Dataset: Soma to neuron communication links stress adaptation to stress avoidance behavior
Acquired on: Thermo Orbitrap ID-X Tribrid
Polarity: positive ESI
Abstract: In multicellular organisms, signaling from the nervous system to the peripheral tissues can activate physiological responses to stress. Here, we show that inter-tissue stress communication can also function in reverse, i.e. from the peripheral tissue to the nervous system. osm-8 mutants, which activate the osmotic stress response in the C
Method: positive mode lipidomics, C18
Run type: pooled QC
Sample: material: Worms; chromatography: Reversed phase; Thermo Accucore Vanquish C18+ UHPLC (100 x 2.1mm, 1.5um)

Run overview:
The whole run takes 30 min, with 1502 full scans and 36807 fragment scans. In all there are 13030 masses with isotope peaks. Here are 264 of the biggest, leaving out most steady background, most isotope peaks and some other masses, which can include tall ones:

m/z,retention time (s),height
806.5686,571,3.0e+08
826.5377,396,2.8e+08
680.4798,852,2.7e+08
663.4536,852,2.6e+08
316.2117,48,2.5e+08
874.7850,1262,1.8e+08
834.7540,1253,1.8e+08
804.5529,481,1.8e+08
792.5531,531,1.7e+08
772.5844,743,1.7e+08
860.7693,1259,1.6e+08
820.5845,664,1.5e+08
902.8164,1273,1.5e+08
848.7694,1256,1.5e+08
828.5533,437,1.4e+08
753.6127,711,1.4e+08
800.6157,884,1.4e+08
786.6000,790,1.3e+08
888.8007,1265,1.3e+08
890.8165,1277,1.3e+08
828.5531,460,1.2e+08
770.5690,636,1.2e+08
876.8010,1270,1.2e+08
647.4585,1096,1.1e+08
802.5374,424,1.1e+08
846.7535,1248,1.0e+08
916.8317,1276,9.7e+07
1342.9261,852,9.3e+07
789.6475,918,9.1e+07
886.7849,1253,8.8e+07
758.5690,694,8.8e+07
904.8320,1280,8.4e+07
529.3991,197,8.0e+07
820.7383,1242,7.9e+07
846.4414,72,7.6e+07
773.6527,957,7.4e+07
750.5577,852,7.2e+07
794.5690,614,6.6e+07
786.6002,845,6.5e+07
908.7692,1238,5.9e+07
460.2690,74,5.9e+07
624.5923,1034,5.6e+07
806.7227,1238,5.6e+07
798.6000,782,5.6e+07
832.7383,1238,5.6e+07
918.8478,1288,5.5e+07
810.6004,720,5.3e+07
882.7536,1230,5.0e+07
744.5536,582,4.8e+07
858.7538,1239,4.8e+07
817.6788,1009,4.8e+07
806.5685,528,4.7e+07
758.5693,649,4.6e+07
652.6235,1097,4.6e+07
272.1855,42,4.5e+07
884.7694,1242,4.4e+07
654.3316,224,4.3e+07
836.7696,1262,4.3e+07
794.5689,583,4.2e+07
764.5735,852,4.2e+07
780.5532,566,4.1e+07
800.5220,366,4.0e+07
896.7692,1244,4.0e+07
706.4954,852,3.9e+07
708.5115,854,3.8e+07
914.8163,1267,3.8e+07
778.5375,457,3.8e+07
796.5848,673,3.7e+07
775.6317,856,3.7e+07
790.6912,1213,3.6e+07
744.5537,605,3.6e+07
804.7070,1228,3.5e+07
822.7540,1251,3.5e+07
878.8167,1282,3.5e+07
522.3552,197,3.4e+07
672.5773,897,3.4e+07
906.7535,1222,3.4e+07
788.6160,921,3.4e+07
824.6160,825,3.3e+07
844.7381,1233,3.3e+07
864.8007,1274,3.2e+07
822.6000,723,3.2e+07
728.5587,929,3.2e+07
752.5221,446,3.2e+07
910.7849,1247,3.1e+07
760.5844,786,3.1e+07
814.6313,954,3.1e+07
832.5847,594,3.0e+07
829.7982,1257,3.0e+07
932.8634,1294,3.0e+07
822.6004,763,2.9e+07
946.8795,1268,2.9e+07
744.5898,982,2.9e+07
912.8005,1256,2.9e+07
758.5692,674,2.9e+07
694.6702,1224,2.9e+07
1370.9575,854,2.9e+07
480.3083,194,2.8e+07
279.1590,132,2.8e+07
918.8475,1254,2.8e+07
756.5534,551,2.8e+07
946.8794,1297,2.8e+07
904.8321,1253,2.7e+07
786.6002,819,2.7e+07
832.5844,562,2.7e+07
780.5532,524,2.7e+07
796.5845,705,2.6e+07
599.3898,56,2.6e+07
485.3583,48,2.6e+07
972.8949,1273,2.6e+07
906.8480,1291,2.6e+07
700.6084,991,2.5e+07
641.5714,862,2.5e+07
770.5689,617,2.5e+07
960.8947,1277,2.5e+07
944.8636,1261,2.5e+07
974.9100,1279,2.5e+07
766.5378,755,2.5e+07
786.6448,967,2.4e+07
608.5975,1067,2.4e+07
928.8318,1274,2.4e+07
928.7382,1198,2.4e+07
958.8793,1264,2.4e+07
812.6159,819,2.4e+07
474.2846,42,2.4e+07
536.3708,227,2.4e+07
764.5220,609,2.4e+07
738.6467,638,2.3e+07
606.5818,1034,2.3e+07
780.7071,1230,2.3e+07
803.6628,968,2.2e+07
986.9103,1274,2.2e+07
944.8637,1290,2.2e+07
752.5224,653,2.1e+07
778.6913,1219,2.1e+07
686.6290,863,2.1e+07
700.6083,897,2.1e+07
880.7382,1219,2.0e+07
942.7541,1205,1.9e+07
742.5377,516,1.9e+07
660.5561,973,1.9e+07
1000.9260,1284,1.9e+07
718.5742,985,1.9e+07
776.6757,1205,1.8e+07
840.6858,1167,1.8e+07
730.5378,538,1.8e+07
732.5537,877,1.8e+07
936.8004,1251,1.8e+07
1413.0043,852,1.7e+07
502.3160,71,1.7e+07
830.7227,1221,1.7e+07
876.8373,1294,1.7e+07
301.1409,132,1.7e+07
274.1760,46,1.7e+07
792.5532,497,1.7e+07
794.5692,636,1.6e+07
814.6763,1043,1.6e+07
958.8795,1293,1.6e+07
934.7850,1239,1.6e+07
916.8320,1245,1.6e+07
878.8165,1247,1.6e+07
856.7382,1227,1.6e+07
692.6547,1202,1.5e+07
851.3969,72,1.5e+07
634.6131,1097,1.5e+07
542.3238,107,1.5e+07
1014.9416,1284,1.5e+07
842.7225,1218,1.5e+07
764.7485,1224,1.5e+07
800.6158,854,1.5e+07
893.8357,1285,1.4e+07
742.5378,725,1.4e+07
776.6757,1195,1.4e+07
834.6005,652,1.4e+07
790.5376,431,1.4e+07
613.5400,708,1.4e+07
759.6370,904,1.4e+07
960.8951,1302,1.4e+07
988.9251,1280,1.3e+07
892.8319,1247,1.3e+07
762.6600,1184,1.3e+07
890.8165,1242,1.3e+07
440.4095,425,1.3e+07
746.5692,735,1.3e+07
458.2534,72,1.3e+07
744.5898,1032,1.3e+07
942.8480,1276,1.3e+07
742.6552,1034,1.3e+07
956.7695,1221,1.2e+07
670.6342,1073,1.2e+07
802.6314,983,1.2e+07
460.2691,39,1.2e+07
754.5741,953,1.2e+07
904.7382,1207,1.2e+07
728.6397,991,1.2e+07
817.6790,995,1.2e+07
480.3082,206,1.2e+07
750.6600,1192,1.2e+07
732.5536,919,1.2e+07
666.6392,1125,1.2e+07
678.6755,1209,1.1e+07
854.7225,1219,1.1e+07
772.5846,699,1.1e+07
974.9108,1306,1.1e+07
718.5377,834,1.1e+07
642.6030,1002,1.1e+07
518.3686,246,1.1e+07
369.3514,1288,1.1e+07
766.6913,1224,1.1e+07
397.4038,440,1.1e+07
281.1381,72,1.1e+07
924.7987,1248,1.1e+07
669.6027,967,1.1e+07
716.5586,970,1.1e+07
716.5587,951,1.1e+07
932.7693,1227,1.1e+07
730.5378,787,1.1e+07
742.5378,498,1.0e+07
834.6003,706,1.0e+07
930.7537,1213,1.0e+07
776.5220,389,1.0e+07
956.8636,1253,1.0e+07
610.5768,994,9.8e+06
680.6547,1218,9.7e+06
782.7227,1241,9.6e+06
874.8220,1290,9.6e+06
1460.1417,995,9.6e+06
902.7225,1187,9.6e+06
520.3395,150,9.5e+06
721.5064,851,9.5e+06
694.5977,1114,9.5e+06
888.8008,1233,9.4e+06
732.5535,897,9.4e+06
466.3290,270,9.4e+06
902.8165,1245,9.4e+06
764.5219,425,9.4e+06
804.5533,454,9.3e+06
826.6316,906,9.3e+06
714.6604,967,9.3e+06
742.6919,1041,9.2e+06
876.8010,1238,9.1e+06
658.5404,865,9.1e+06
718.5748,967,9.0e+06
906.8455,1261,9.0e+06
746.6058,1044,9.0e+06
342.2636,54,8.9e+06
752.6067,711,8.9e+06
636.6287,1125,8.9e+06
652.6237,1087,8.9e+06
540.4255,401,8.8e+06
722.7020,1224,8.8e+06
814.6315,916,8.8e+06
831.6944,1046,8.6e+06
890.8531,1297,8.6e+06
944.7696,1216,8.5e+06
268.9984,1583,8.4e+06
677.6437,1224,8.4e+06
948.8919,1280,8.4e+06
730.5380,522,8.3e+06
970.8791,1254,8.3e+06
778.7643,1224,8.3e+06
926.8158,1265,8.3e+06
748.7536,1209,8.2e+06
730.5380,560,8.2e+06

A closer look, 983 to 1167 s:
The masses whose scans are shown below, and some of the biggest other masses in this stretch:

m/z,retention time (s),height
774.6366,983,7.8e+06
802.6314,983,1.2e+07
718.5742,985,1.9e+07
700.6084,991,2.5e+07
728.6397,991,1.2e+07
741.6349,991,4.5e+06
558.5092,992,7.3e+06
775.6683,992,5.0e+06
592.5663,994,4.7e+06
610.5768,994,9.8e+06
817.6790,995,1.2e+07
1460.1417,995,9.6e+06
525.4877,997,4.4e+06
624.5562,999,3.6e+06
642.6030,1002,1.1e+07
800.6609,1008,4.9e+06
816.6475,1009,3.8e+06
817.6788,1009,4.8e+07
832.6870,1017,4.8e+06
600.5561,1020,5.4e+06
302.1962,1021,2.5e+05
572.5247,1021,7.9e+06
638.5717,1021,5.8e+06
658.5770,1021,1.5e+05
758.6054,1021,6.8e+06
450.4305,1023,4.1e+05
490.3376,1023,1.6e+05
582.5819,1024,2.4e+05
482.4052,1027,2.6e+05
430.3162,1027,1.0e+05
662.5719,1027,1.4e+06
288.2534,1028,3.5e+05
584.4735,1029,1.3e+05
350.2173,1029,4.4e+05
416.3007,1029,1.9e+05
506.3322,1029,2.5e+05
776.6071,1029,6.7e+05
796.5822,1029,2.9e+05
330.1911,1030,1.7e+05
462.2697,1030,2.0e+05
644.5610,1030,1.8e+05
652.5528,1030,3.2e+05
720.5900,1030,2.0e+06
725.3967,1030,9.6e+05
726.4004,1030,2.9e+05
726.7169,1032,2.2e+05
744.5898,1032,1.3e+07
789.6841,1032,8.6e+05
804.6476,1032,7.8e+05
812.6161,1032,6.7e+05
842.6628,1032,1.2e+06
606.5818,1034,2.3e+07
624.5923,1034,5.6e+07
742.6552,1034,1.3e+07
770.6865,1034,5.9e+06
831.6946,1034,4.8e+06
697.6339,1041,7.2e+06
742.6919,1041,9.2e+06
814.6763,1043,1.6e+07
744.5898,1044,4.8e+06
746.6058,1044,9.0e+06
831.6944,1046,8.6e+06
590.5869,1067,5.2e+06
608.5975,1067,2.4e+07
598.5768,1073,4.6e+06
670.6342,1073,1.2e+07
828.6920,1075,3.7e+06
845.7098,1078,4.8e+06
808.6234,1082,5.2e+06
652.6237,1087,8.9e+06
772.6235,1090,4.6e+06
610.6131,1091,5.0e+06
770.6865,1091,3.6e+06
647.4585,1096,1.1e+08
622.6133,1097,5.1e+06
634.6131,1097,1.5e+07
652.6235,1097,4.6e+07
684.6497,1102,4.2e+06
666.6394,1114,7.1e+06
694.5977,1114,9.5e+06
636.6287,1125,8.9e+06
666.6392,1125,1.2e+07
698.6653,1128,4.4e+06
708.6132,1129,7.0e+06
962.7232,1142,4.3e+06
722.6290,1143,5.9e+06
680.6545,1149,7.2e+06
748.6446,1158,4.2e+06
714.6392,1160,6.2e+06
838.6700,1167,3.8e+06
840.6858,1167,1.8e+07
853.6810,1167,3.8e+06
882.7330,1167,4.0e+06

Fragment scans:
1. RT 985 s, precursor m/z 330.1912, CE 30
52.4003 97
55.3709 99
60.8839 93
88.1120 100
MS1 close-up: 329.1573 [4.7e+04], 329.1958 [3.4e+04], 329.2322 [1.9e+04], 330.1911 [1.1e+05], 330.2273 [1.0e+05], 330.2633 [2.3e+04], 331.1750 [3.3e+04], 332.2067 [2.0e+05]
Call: Ion formula probably C16H28NO6+. A better scan would help confirm this. Much of the strong signal is not assigned to this ion. The spectrum may be mixed.

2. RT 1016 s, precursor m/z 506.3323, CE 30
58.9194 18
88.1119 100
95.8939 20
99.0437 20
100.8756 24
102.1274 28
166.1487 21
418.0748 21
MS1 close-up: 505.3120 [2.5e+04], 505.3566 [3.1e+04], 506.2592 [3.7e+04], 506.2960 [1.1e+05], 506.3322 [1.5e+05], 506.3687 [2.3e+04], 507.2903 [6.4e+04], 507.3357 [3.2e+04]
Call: Formula candidates: C25H48NO9+ 0.56. Under C25H48NO9+: assigned ions: 102.1274 C6H16N+, 99.0437 C5H7O2+, 88.1119 C5H14N+. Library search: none. The spectrum may be mixed.

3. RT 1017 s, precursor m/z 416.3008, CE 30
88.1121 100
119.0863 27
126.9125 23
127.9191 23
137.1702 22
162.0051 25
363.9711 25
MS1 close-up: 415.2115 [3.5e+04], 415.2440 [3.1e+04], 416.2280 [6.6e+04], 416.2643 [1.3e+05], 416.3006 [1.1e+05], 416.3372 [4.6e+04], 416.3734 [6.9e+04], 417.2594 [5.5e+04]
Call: By mass alone: 88.1121 C5H14N+. Formula candidates: C22H42NO6+ 0.13. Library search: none. The spectrum may be mixed.

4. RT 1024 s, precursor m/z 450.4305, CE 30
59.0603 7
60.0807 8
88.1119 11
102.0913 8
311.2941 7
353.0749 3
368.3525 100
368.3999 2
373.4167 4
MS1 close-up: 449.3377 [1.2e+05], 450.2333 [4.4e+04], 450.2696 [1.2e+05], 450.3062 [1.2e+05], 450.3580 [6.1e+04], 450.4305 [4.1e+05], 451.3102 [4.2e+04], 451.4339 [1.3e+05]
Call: Ion formula probably C29H56NO2+. Confidence 0.74. The spectrum may be mixed.
Peak formulas, by exact mass:
60.0807 = C3H10N+
88.1119 = C5H14N+
102.0913 = C5H12NO+
311.2941 = C20H39O2+ loss of C9H17N
368.3525 = C23H46NO2+ loss of C6H10

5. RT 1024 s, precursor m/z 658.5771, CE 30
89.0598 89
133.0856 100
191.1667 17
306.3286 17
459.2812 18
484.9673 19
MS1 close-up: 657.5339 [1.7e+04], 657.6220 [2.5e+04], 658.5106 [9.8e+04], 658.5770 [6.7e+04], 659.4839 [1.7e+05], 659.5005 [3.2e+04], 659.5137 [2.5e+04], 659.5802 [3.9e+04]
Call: Ion formula probably C42H76NO4+. This ion alone may not settle the call. Confidence 0.83. The spectrum may be mixed.
Peak formulas, by exact mass:
191.1667 = C13H21N+•

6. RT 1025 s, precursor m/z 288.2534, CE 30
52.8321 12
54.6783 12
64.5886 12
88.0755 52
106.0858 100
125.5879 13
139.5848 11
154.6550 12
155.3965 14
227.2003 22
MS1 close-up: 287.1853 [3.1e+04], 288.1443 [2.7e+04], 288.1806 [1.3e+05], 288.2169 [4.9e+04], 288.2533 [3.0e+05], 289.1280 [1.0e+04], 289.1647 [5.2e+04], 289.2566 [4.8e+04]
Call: [M+H]+ of C16H33NO3: Lauryl diethanolamide, CCCCCCCCCCCC(=O)N(CCO)CCO, or an isomer much like it. Confidence 0.99. Likely class: Fatty Acyls.
Chance of each structure for C16H33NO3 [M+H]+:
Lauryl diethanolamide, CCCCCCCCCCCC(=O)N(CCO)CCO, p=0.16
not listed, p=0.84
Peak formulas, by exact mass:
88.0755 = C4H10NO+
106.0858 = C4H12NO2+ loss of C12H22O
227.2003 = C14H27O2+ loss of C2H7NO

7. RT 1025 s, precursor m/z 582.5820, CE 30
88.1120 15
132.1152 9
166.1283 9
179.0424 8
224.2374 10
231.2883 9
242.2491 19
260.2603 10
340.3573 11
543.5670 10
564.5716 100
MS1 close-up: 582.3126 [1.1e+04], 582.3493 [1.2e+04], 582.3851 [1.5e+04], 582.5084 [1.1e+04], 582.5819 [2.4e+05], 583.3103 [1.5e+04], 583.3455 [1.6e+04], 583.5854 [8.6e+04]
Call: A weak lead: Cer 37:0;O2, C37H75NO3, [M+H]+. A better scan would help confirm this. Confidence 0.64.
Peak formulas, by exact mass:
88.1120 = C5H14N+
224.2374 = C15H30N+
340.3573 = C22H46NO+
564.5716 = C37H74NO2+ loss of H2O

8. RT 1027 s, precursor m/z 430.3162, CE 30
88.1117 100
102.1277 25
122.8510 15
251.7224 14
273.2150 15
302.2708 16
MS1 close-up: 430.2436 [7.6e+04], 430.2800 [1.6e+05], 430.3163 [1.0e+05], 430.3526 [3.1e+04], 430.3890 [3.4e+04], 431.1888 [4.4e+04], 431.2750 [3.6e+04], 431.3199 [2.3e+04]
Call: Formula candidates: C23H44NO6+ 0.59. Under C23H44NO6+: fragments: 102.1277 C6H16N+, 88.1117 C5H14N+. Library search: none. The spectrum may be mixed.

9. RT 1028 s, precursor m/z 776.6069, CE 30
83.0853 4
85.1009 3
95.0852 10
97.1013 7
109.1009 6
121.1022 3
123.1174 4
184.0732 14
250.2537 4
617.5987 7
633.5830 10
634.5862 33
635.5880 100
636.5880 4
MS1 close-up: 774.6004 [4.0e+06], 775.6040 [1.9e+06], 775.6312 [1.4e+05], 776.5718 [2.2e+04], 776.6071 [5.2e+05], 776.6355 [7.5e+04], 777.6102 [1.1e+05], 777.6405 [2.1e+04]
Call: Ion formula probably C43H85NO8P+. What was isolated is the M+2 isotope of that ion. Confidence 0.73.

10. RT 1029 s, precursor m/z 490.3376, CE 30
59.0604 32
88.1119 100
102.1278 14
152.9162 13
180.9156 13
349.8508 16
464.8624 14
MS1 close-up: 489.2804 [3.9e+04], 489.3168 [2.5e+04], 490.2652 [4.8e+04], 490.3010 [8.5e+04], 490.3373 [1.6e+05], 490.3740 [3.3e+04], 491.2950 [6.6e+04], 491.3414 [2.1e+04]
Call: By mass alone: 102.1278 C6H16N+, 88.1119 C5H14N+, 59.0604 C2H7N2+. No confident formula. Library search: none. The spectrum may be mixed.

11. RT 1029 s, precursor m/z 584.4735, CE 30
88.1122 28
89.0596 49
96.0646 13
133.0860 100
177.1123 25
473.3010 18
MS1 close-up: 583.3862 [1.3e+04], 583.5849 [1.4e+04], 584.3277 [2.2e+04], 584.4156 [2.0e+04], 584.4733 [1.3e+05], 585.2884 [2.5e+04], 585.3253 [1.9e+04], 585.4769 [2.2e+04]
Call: The ion is C30H66NO9+. Confidence 0.97. Likely class: Organooxygen compounds.
Peak formulas, by exact mass:
89.0596 = C4H9O2+
133.0860 = C6H13O3+
177.1123 = C8H17O4+

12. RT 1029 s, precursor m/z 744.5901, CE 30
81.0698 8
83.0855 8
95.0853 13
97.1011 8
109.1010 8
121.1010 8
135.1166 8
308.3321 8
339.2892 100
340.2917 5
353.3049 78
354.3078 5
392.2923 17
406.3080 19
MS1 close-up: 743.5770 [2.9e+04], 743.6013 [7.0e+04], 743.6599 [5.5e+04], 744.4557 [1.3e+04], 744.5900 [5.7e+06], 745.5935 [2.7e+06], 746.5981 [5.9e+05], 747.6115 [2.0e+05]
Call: Ion C42H83NO7P+, likely [M+H]+ of C42H82NO7P; structure open. Confidence 0.99. Likely class: Glycerophospholipids.
Peak formulas, by exact mass:
81.0698 = C6H9+
83.0855 = C6H11+
95.0853 = C7H11+
97.1011 = C7H13+
109.1010 = C8H13+
121.1010 = C9H13+
135.1166 = C10H15+
339.2892 = C21H39O3+
353.3049 = C22H41O3+
392.2923 = C20H43NO4P+
406.3080 = C21H45NO4P+

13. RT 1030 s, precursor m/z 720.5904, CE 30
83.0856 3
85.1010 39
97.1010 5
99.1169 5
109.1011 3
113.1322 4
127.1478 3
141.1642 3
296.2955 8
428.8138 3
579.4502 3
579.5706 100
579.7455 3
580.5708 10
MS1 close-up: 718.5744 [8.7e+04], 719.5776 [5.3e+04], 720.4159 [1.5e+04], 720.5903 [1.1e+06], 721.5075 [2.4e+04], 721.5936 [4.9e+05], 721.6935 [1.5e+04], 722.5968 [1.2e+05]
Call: The ion is C40H83NO7P+. Confidence 0.98. Likely class: Glycerophospholipids.
Peak formulas, by exact mass:
85.1010 = C6H13+
97.1010 = C7H13+
99.1169 = C7H15+
113.1322 = C8H17+
579.5706 = C38H75O3+ loss of C2H8NO4P

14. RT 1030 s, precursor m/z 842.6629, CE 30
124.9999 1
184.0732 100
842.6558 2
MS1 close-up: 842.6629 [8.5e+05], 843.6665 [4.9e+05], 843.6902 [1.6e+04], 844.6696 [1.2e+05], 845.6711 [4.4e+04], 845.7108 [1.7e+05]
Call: Ion C48H93NO8P+, likely [M+H]+ of C48H92NO8P; structure open. Confidence 0.99. Likely class: Glycerophospholipids.
Peak formulas, by exact mass:
184.0732 = C5H15NO4P+
842.6558 = C48H93NO8P+ (precursor)

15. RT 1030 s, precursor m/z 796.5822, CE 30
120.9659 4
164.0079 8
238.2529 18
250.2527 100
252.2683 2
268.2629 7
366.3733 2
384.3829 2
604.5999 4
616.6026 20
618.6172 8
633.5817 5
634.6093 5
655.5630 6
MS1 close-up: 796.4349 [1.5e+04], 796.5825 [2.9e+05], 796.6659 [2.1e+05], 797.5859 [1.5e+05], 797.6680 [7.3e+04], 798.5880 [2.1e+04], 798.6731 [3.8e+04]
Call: Probably PE 38:1, C43H84NO8P, as [M+Na]+. This ion alone may not settle the call. Confidence 0.90.
Peak formulas, by exact mass:
164.0079 = C2H8NNaO4P+
238.2529 = C16H32N+
250.2527 = C17H32N+
268.2629 = C17H34NO+
616.6026 = C41H78NO2+ loss of C2H6NaO6P
618.6172 = C41H80NO2+ loss of C2H4NaO6P
633.5817 = C41H77O4+ loss of C2H7NNaO4P
634.6093 = C39H81NNaO3+ loss of C4H3O5P
655.5630 = C41H76NaO4+ loss of C2H8NO4P

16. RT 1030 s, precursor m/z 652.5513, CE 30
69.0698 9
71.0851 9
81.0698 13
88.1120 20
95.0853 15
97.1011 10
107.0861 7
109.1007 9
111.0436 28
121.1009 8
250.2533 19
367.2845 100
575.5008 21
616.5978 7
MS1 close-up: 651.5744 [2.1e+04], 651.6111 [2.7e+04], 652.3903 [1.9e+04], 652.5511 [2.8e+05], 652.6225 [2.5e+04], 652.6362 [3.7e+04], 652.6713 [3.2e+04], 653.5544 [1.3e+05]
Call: Ion formula probably C39H74NO6+.
Peak formulas, by exact mass:
69.0698 = C5H9+
71.0851 = C5H11+
81.0698 = C6H9+
95.0853 = C7H11+
97.1011 = C7H13+
107.0861 = C8H11+
109.1007 = C8H13+
111.0436 = C6H7O2+
121.1009 = C9H13+
250.2533 = C17H32N+
367.2845 = C22H39O4+
575.5008 = C37H67O4+ loss of C2H7NO2

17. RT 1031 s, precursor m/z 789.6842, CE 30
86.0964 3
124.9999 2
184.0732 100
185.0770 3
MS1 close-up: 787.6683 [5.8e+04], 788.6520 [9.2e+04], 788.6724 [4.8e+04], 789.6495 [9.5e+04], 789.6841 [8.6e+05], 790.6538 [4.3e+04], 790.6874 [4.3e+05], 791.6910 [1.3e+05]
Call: Ion C45H94N2O6P+, likely [M+H]+ of C45H93N2O6P; structure open. Confidence 0.97. Likely class: Sphingolipids.
Peak formulas, by exact mass:
184.0732 = C5H15NO4P+

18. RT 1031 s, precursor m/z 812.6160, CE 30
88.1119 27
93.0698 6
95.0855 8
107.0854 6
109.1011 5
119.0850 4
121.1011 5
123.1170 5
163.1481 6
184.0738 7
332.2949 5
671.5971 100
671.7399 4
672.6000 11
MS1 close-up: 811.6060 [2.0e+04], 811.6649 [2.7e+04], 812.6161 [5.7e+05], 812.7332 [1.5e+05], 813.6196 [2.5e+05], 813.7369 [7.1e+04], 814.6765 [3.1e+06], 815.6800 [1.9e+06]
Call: The ion is C46H87NO8P+. Confidence 1.00. Likely class: Glycerophospholipids.
Peak formulas, by exact mass:
88.1119 = C5H14N+
93.0698 = C7H9+
95.0855 = C7H11+
107.0854 = C8H11+
109.1011 = C8H13+
121.1011 = C9H13+
123.1170 = C9H15+
163.1481 = C12H19+
184.0738 = C5H15NO4P+
332.2949 = C22H38NO+
671.5971 = C44H79O4+ loss of C2H8NO4P

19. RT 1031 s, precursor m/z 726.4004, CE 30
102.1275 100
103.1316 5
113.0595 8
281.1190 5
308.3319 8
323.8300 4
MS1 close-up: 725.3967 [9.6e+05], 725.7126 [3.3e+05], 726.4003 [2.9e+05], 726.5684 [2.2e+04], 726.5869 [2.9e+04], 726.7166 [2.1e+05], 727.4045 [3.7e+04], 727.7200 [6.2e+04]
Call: By mass alone: 113.0595 C6H9O2+, 102.1275 C6H16N+. Formula candidates: C44H56NO8+ 0.34. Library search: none. The spectrum may be mixed.

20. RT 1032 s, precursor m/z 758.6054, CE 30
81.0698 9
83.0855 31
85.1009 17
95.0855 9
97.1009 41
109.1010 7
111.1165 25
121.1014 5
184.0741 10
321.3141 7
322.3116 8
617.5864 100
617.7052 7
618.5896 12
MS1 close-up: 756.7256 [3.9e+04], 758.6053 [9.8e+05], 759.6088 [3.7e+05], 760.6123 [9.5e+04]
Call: The ion is C43H85NO7P+. Confidence 0.99. Likely class: Glycerophospholipids.
Peak formulas, by exact mass:
81.0698 = C6H9+
83.0855 = C6H11+
85.1009 = C6H13+
95.0855 = C7H11+
97.1009 = C7H13+
109.1010 = C8H13+
111.1165 = C8H15+
121.1014 = C9H13+
321.3141 = C22H41O+
617.5864 = C41H77O3+ loss of C2H8NO4P

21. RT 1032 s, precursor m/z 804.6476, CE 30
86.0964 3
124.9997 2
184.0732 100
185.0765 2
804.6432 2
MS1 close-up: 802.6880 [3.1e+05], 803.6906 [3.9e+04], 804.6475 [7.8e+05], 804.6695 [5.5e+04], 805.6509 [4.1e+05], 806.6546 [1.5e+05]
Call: Ion C45H91NO8P+, likely [M+H]+ of C45H90NO8P; structure open. Confidence 0.99. Likely class: Glycerophospholipids.
Peak formulas, by exact mass:
184.0732 = C5H15NO4P+
804.6432 = C45H91NO8P+ (precursor)

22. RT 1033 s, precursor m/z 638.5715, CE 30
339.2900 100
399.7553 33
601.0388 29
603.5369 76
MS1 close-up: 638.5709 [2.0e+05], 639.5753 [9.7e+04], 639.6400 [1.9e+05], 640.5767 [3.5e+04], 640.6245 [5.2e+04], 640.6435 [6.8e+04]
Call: The ion is C39H76NO5+.

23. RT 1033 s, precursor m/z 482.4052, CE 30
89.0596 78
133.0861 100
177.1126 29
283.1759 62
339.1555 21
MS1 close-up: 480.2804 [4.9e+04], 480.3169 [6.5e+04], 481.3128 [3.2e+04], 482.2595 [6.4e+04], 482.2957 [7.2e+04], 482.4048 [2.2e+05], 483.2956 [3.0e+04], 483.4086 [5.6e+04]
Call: [M+NH4]+ of C25H52O7; a weak lead is CCCCCCCCCCCCCOCCOCCOCCOCCOCCOCCO or something close to it. Confidence 0.52. Likely class: Organooxygen compounds.
Chance of each structure for C25H52O7 [M+NH4]+:
CCCCCCCCCCCCCOCCOCCOCCOCCOCCOCCO, p=0.45
not listed, p=0.55

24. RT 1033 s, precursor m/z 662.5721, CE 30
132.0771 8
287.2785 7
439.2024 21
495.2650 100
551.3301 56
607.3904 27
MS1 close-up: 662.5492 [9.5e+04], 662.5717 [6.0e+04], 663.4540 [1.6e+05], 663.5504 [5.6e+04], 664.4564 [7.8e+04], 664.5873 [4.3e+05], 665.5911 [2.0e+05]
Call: The ion is C41H76NO5+. Much of the strong signal is not assigned to this ion. The spectrum may be mixed.

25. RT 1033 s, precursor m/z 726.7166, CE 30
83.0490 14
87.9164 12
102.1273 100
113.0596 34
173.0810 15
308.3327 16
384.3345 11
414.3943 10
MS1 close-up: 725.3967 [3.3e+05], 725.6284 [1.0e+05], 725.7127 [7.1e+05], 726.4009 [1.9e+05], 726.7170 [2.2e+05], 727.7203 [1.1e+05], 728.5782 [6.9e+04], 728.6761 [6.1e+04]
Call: By mass alone: 173.0810 C8H13O4+, 113.0596 C6H9O2+, 102.1273 C6H16N+, 83.0490 C5H7O+. No confident formula. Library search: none.

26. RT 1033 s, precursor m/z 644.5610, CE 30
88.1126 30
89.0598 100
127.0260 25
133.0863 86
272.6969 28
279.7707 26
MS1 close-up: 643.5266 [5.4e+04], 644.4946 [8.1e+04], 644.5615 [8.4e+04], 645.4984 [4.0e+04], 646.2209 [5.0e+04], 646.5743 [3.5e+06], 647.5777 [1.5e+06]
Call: The ion is C41H74NO4+. This ion alone may not settle the call. Confidence 0.91.
Peak formulas, by exact mass:
88.1126 = C5H14N+
127.0260 = C5H5NO3+•

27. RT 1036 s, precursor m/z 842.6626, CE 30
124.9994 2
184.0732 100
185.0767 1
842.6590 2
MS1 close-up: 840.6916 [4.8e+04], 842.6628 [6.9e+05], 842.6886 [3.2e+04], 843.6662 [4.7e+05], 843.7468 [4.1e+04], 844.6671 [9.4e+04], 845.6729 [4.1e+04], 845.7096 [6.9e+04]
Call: Ion C48H93NO8P+, likely [M+H]+ of C48H92NO8P; structure open. Confidence 0.99. Likely class: Glycerophospholipids.
Peak formulas, by exact mass:
184.0732 = C5H15NO4P+
842.6590 = C48H93NO8P+ (precursor)

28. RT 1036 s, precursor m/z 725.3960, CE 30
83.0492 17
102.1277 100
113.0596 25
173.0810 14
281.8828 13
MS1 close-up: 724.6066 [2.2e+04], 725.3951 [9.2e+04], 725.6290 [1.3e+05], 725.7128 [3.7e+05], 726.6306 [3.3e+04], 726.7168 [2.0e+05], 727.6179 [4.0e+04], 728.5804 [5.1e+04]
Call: By mass alone: 173.0810 C8H13O4+, 113.0596 C6H9O2+, 102.1277 C6H16N+, 83.0492 C5H7O+. No confident formula. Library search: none. The spectrum may be mixed.

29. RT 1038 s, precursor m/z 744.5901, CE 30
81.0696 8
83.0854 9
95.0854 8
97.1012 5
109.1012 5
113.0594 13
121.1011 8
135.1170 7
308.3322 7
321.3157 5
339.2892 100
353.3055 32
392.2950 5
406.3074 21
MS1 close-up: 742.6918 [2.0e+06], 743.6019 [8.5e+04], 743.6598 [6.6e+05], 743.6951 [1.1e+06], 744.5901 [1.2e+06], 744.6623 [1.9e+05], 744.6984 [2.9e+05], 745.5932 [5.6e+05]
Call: Ion C42H83NO7P+, likely [M+H]+ of C42H82NO7P; structure open. Confidence 0.99. Likely class: Glycerophospholipids.
Peak formulas, by exact mass:
81.0696 = C6H9+
83.0854 = C6H11+
95.0854 = C7H11+
97.1012 = C7H13+
109.1012 = C8H13+
113.0594 = C6H9O2+
121.1011 = C9H13+
135.1170 = C10H15+
339.2892 = C21H39O3+
392.2950 = C27H38NO+
406.3074 = C21H45NO4P+

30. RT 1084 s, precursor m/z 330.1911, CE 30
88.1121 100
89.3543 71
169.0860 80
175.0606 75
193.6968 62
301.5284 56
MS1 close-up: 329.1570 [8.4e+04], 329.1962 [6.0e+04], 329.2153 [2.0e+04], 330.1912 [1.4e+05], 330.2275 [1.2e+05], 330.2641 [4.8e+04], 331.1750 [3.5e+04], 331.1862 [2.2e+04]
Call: Ion formula probably C16H28NO6+. Confidence 0.89. The spectrum may be mixed.
Peak formulas, by exact mass:
88.1121 = C5H14N+
169.0860 = C9H13O3+ loss of C7H15NO3
175.0606 = C7H11O5+ loss of C9H17NO

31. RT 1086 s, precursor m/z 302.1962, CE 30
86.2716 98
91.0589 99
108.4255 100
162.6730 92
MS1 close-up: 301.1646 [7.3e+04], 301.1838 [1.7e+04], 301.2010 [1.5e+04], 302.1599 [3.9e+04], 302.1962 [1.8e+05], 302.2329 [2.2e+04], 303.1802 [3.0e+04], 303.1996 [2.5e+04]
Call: Ion formula probably C15H28NO5+. A better scan would help confirm this.

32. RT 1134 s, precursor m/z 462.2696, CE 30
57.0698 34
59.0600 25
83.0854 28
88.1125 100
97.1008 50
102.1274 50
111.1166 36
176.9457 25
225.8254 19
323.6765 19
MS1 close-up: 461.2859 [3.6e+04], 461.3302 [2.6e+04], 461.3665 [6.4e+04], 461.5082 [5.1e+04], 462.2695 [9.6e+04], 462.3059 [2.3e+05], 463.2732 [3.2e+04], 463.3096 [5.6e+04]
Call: By mass alone: 111.1166 C8H15+, 102.1274 C6H16N+, 97.1008 C7H13+, 83.0854 C6H11+, 59.0600 C2H7N2+, 57.0698 C4H9+. No confident formula. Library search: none. The spectrum may be mixed.

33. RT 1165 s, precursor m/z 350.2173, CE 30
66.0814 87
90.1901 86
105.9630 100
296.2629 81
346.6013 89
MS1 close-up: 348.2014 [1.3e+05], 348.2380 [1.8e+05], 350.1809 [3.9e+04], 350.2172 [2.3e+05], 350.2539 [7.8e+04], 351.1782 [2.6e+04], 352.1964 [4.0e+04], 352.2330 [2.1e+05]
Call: Ion formula probably C16H32NO7+. This ion alone may not settle the call. Much of the strong signal is not assigned to this ion.

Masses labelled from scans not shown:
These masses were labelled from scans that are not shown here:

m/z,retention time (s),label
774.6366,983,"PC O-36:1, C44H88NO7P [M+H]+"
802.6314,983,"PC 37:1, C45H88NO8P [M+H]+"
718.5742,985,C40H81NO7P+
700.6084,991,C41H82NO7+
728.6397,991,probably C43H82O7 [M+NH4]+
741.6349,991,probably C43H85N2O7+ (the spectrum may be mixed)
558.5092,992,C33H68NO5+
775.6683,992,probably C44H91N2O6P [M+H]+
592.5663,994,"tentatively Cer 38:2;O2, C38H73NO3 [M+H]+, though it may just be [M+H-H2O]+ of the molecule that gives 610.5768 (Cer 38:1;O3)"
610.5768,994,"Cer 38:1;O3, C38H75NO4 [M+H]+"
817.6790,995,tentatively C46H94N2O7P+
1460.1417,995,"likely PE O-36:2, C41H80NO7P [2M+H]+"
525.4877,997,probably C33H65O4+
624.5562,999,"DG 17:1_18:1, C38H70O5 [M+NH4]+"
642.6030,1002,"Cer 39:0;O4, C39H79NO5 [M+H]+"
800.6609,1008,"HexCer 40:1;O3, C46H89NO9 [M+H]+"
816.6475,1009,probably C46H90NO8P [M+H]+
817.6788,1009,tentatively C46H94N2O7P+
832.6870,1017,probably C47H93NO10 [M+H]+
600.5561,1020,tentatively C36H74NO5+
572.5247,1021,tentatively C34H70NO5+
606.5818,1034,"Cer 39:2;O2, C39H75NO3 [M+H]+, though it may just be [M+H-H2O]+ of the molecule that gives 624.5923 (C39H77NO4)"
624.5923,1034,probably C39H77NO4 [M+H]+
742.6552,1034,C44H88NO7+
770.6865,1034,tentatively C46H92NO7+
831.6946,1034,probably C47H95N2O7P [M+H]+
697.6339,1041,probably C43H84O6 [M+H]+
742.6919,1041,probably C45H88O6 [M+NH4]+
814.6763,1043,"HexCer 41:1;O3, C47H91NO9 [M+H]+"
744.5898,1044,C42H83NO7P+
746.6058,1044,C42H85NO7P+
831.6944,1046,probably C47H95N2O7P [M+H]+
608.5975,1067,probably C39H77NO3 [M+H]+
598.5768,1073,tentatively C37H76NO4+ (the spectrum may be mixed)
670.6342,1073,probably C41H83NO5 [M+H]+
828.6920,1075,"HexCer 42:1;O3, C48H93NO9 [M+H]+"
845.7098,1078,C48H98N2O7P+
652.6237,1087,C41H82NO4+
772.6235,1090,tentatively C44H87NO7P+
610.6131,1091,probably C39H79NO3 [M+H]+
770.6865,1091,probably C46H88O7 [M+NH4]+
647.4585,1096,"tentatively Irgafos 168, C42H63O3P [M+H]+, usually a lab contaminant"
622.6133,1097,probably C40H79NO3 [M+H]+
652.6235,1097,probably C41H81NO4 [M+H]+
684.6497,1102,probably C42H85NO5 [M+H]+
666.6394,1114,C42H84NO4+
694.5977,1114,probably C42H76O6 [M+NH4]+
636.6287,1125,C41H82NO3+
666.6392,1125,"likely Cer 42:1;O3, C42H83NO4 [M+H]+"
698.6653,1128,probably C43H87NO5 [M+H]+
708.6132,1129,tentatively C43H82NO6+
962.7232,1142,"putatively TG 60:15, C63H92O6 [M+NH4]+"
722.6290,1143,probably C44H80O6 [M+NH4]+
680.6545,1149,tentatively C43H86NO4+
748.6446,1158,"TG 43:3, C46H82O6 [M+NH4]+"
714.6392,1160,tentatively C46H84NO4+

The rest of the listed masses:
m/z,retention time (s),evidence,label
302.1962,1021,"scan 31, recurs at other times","tentatively C15H28NO5+ (perhaps background, or a peak's tail)"
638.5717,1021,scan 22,probably C39H76NO5+
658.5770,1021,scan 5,tentatively C42H76NO4+ (the spectrum may be mixed)
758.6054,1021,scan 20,C43H85NO7P+
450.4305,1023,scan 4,tentatively C29H56NO2+ (the spectrum may be mixed)
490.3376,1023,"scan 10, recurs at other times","not assigned (perhaps background, or a peak's tail)"
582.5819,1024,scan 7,"tentatively Cer 37:0;O2, C37H75NO3 [M+H]+"
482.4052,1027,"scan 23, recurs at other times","tentatively CCCCCCCCCCCCCOCCOCCOCCOCCOCCOCCO or an isomer, C25H52O7 [M+NH4]+, usually a lab contaminant (perhaps background, or a peak's tail)"
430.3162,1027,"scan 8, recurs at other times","not assigned (perhaps background, or a peak's tail)"
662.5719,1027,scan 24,probably C41H76NO5+ (the spectrum may be mixed)
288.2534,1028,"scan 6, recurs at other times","Lauryl diethanolamide or an isomer, C16H33NO3 [M+H]+, usually a lab contaminant (perhaps background, or a peak's tail)"
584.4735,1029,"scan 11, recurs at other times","C30H66NO9+ (perhaps background, or a peak's tail)"
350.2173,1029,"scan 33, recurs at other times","tentatively C16H32NO7+ (the spectrum may be mixed) (perhaps background, or a peak's tail)"
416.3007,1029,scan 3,not assigned
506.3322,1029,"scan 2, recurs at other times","not assigned (perhaps background, or a peak's tail)"
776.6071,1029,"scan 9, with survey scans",probably an isotope peak of 774.6004
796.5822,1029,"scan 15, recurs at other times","likely PE 38:1, C43H84NO8P [M+Na]+ (perhaps background, or a peak's tail)"
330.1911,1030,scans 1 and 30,tentatively C16H28NO6+ (the spectrum may be mixed)
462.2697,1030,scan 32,not assigned
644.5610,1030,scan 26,probably C41H74NO4+
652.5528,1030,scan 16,tentatively C39H74NO6+
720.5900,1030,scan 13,C40H83NO7P+
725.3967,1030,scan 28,not assigned
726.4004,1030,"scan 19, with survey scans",probably an isotope peak of 725.3967
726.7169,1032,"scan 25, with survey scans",probably an isotope peak of 725.7127
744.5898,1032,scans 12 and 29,probably C42H82NO7P [M+H]+
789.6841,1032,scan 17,probably C45H93N2O6P [M+H]+
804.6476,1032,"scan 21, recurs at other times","probably C45H90NO8P [M+H]+ (perhaps background, or a peak's tail)"
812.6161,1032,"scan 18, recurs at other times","C46H87NO8P+ (perhaps background, or a peak's tail)"
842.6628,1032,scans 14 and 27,probably C48H92NO8P [M+H]+
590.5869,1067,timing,probably [M+H-H2O]+ of the molecule that gives 608.5975 (C39H77NO3)
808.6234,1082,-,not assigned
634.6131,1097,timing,probably [M+H-H2O]+ of the molecule that gives 652.6235 (C41H81NO4)
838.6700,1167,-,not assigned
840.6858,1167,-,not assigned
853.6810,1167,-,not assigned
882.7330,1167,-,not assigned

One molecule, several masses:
- At 1067 s, 2 masses probably come from one molecule, C39H77NO3: 608.5975 [M+H]+ and 590.5869 [M+H-H2O]+.
- At 1097 s, 2 masses probably come from one molecule, C41H81NO4: 652.6235 [M+H]+ and 634.6131 [M+H-H2O]+.